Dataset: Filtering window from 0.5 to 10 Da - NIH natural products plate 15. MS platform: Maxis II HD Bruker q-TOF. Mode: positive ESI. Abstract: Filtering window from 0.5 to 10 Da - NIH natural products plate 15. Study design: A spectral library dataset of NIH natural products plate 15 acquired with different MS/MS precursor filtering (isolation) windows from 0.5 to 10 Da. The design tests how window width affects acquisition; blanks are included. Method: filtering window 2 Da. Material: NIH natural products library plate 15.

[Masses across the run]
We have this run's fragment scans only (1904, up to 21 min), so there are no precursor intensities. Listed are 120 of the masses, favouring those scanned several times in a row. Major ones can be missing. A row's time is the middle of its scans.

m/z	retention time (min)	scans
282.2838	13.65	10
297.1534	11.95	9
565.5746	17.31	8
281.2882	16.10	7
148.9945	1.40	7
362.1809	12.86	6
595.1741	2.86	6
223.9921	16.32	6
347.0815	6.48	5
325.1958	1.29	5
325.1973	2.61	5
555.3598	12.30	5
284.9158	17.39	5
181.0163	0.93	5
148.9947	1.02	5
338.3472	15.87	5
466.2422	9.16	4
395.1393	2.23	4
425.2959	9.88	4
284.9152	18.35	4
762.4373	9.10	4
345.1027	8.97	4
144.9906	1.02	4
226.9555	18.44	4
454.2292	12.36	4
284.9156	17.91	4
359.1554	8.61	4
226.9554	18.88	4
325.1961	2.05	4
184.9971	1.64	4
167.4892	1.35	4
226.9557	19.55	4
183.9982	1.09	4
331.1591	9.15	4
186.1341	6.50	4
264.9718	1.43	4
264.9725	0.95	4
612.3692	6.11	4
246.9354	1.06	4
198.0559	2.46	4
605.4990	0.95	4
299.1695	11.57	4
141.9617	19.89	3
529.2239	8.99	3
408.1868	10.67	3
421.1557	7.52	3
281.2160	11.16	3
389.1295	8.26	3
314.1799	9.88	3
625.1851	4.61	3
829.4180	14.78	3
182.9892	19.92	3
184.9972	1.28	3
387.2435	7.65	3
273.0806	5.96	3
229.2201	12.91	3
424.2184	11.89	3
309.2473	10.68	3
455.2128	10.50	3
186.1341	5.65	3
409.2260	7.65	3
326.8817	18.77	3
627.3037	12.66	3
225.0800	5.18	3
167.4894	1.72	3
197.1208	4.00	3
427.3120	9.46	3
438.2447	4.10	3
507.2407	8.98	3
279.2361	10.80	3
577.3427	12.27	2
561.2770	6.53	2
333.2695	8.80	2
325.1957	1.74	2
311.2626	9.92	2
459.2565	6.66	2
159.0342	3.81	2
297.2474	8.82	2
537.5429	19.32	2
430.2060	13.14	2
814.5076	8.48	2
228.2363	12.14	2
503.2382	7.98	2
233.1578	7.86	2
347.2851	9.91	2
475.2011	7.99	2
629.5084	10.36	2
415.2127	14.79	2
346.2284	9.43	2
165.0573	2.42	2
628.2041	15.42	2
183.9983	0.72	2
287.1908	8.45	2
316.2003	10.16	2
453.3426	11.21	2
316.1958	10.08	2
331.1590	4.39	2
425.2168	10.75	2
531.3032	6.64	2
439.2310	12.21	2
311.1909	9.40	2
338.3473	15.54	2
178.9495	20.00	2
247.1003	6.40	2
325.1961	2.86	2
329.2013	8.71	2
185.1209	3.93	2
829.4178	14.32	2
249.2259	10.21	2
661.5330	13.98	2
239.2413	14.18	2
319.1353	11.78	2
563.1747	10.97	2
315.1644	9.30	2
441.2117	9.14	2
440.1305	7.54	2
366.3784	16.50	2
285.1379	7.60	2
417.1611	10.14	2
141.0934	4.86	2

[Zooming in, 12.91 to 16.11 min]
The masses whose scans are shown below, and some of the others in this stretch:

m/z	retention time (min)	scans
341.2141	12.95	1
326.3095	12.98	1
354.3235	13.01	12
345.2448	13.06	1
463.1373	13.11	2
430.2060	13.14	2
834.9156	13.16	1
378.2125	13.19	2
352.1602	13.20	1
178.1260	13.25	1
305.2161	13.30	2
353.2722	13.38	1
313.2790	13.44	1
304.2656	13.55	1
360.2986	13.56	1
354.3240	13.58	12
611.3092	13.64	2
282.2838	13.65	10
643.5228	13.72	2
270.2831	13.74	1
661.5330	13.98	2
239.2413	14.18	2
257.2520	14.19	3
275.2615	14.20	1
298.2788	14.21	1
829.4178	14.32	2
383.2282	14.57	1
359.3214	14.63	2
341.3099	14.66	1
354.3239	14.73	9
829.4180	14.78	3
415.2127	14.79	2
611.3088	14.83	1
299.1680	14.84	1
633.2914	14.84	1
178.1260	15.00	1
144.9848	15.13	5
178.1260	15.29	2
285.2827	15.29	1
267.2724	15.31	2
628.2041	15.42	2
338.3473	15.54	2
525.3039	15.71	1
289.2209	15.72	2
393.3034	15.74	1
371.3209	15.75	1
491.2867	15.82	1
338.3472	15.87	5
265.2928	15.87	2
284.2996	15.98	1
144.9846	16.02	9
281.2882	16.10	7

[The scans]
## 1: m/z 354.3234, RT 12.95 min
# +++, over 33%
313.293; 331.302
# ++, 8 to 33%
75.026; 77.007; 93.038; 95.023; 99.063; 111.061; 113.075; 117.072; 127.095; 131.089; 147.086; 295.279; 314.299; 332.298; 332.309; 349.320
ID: Formula: undetermined. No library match.

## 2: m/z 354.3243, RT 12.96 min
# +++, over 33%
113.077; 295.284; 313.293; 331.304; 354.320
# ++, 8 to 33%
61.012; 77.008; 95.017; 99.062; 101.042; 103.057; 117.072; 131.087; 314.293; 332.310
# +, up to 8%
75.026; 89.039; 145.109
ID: Fragments with one fitting formula: 131.087 C10H11+, 89.039 C7H5+. Formula: undetermined. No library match.

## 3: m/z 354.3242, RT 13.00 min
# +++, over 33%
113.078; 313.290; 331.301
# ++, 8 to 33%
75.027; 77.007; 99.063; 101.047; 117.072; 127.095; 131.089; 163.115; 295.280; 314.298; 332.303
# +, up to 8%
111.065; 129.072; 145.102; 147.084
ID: Fragments with one fitting formula: 145.102 C11H13+. Formula: undetermined. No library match.

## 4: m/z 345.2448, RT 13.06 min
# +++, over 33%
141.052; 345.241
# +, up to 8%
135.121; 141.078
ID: Tentative composition C22H33O3+.

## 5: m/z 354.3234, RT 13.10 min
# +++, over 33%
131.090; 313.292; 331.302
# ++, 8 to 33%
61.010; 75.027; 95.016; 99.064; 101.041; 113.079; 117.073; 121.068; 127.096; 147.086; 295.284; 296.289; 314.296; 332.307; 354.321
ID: Formula: undetermined. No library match.

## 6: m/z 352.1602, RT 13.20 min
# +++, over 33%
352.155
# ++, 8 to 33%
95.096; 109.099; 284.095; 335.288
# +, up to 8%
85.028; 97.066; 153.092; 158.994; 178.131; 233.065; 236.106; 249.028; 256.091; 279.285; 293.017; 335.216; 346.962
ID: Precursor loses C5H8 to 284.095. Fragments with one fitting formula: 97.066 C6H9O+. Formula: undetermined. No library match.

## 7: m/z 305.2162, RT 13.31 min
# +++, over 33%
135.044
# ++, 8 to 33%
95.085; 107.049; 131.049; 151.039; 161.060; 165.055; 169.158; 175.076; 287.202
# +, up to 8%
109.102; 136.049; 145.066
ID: Ion C19H29O3+, likely [M+H]+ of C19H28O3; structure open.
Peak formulas, by exact mass: 95.085: C7H11+ | 107.049: C7H7O+ | 109.102: C8H13+ | 131.049: C9H7O+ | 135.044: C8H7O2+ | 145.066: C10H9O+ | 151.039: C8H7O3+ | 161.060: C10H9O2+ | 165.055: C9H9O3+ | 169.158: C11H21O+ | 175.076: C11H11O2+ | 287.202: C19H27O2+ (loss of H2O)
Possible structures for C19H28O3 [M+H]+ (probability): 0.04 2-Dodecanone, 12-(1,3-benzodioxol-5-yl)-, CC(=O)CCCCCCCCCCc1ccc2c(c1)OCO2 | 0.03 1-(1,3-benzodioxol-5-yl)dodecan-3-one, CCCCCCCCCC(=O)CCc1ccc2c(c1)OCO2 | 0.03 9-(1,3-benzodioxol-5-yl)-6-ethyl-2-methylnon-6-en-2-ol, CCC(=CCCc1ccc2c(c1)OCO2)CCCC(C)(C)O | 0.90 something else

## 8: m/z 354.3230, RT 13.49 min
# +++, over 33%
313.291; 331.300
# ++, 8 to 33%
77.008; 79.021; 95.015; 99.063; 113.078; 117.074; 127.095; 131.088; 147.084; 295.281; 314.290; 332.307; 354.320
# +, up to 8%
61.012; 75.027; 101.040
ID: Fragments with one fitting formula: 101.040 C8H5+. Formula: undetermined. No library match.

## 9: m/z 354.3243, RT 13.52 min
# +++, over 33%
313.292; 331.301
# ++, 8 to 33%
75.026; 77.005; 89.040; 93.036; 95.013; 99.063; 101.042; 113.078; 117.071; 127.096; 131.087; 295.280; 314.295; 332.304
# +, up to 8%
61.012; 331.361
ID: Fragments with one fitting formula: 131.087 C10H11+, 117.071 C9H9+, 95.013 C5H3O2+, 89.040 C7H5+. Formula: undetermined. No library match.

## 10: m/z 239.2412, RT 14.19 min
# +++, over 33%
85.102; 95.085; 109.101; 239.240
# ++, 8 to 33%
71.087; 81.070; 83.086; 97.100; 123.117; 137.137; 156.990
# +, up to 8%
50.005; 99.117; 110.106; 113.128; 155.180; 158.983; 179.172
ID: Formula: undetermined. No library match.

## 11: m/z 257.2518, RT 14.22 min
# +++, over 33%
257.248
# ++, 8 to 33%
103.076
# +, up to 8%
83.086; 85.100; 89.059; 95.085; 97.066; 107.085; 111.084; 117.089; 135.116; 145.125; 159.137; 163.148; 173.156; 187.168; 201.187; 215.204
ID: Precursor loses C3H6 to 215.204, C4H8 to 201.187. Formula: undetermined. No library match.

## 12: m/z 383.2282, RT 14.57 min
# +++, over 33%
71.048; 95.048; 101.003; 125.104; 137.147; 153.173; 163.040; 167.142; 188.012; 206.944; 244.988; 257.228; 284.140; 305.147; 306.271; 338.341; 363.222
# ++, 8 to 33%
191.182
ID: Precursor loses HF to 363.222. Formula: undetermined. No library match.

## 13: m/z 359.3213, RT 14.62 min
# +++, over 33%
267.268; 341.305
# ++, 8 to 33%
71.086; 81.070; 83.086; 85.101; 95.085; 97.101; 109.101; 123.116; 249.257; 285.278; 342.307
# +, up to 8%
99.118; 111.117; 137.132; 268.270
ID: Probably MG 18:0, C21H42O4, as [M+H]+.
Peak formulas, by exact mass: 71.086: C5H11+ | 81.070: C6H9+ | 83.086: C6H11+ | 85.101: C6H13+ | 95.085: C7H11+ | 97.101: C7H13+ | 99.118: C7H15+ | 109.101: C8H13+ | 111.117: C8H15+ | 123.116: C9H15+ | 137.132: C10H17+ | 249.257: C18H33+ | 267.268: C18H35O+ (loss of C3H8O3) | 285.278: C18H37O2+ (loss of C3H6O2) | 341.305: C21H41O3+ (loss of H2O)

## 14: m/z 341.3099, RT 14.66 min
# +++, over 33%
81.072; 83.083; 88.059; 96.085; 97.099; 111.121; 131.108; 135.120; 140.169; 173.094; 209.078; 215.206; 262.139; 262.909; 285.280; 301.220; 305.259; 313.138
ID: Tentative composition C21H41O3+. A better scan would help confirm this.

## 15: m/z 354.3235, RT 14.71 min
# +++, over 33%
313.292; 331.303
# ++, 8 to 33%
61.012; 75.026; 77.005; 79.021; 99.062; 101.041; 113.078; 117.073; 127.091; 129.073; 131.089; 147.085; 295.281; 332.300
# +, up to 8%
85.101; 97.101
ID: Fragments with one fitting formula: 97.101 C7H13+, 85.101 C6H13+. Formula: undetermined. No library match.

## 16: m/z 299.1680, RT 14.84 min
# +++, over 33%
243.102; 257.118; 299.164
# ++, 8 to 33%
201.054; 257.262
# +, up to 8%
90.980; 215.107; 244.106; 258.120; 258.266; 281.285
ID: Tentative formulas, best first: C19H23O3+, score 0.29. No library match.

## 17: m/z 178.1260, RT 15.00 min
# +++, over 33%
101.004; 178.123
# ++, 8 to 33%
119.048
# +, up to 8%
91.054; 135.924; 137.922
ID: Tentative composition C11H16NO+.

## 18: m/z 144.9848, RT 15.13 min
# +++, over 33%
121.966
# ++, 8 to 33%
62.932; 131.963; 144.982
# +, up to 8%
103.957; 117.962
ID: Likely chromium adduct ion: CrC2H7NO3+. A better scan would help confirm this.

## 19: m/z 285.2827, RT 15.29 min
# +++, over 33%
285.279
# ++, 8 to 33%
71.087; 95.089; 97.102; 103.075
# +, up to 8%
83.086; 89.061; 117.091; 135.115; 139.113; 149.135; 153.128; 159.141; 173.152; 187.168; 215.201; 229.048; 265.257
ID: The ion is C18H37O2+. A better scan would help confirm this.

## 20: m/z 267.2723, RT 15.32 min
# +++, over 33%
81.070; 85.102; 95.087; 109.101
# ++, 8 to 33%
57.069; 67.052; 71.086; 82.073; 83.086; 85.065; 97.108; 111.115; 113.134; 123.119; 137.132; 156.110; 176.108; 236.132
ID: Fragments with one fitting formula: 57.069 C4H9+. Formula: undetermined. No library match.

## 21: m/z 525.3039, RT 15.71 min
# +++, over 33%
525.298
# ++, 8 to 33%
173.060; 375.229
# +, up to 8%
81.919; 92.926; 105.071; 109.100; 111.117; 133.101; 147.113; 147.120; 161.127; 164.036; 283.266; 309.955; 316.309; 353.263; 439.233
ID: Fragments with one fitting formula: 111.117 C8H15+, 105.071 C8H9+. Formula: undetermined. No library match.

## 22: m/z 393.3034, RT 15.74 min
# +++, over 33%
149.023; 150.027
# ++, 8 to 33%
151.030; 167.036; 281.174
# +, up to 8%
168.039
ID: Tentative composition C22H42NaO4+. A better scan would help confirm this.

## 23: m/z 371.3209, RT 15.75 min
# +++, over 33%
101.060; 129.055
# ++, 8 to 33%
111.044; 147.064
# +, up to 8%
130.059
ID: Likely Di(2-ethylhexyl) adipate, CCCCC(CC)COC(=O)CCCCC(=O)OCC(CC)CCCC (C22H42O4, [M+H]+). Likely class: Fatty Acyls.
Peak formulas, by exact mass: 101.060: C5H9O2+ | 111.044: C6H7O2+ | 129.055: C6H9O3+
Possible structures for C22H42O4 [M+H]+ (probability): 0.87 Di(2-ethylhexyl) adipate, CCCCC(CC)COC(=O)CCCCC(=O)OCC(CC)CCCC | 0.13 something else

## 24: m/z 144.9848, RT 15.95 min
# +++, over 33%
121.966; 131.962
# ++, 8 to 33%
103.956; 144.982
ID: Likely chromium adduct ion: CrC2H7NO3+. A better scan would help confirm this.

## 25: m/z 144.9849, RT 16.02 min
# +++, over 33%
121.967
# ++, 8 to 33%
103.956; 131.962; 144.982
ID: Likely chromium adduct ion: CrC2H7NO3+. A better scan would help confirm this.

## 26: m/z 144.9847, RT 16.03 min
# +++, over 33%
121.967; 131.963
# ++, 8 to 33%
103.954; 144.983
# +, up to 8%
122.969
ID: Likely chromium adduct ion: CrC2H7NO3+. A better scan would help confirm this.

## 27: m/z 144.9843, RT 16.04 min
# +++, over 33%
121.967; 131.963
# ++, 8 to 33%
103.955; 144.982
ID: Likely chromium adduct ion: CrC2H7NO3+. A better scan would help confirm this.

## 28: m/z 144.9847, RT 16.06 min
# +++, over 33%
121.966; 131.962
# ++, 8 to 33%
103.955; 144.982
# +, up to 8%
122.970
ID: Likely chromium adduct ion: CrC2H7NO3+. A better scan would help confirm this.

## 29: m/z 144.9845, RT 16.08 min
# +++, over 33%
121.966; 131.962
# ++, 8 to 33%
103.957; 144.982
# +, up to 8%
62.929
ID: Likely chromium adduct ion: CrC2H7NO3+.

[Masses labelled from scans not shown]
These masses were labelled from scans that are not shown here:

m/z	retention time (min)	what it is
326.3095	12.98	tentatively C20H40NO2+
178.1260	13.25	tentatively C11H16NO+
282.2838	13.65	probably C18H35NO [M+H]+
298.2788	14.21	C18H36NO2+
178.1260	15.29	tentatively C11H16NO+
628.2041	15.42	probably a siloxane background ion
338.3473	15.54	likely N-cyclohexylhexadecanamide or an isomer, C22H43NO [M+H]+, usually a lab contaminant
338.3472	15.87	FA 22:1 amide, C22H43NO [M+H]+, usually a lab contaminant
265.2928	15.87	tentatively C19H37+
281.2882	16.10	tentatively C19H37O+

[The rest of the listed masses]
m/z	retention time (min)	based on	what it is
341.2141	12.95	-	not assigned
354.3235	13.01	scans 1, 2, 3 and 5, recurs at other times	not assigned (perhaps background, or a peak's tail)
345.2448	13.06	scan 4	tentatively C22H33O3+
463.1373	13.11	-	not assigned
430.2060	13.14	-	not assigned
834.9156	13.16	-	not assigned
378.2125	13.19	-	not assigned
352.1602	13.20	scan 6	not assigned
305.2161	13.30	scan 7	probably C19H28O3 [M+H]+
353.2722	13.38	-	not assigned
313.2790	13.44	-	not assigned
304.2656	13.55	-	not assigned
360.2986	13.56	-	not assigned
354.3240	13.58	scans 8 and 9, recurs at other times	not assigned (perhaps background, or a peak's tail)
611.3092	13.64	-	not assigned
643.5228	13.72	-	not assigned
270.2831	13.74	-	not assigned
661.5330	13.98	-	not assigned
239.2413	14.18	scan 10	not assigned
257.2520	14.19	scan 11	not assigned
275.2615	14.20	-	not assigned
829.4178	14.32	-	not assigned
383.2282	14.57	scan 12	not assigned
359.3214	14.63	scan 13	likely MG 18:0, C21H42O4 [M+H]+
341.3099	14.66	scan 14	tentatively C21H41O3+
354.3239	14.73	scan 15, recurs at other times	not assigned (perhaps background, or a peak's tail)
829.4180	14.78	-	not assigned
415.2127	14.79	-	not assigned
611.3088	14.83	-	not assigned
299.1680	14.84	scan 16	not assigned
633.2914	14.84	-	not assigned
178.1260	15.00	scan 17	tentatively C11H16NO+
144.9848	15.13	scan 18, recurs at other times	probably a chromium adduct ion (perhaps background, or a peak's tail)
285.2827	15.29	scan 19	probably C18H37O2+
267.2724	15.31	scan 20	not assigned
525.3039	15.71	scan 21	not assigned
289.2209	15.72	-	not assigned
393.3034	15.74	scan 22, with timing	probably [M+Na]+ of the molecule that gives 371.3209 (likely Di(2-ethylhexyl) adipate), usually a lab contaminant
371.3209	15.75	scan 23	likely Di(2-ethylhexyl) adipate, C22H42O4 [M+H]+, usually a lab contaminant
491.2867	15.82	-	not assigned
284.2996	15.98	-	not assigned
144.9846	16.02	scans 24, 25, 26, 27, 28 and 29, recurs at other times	probably a chromium adduct ion (perhaps background, or a peak's tail)

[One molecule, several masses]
- At 15.75 min, 2 masses probably come from one molecule, likely Di(2-ethylhexyl) adipate (C22H42O4), usually a lab contaminant: 371.3209 [M+H]+ and 393.3034 [M+Na]+.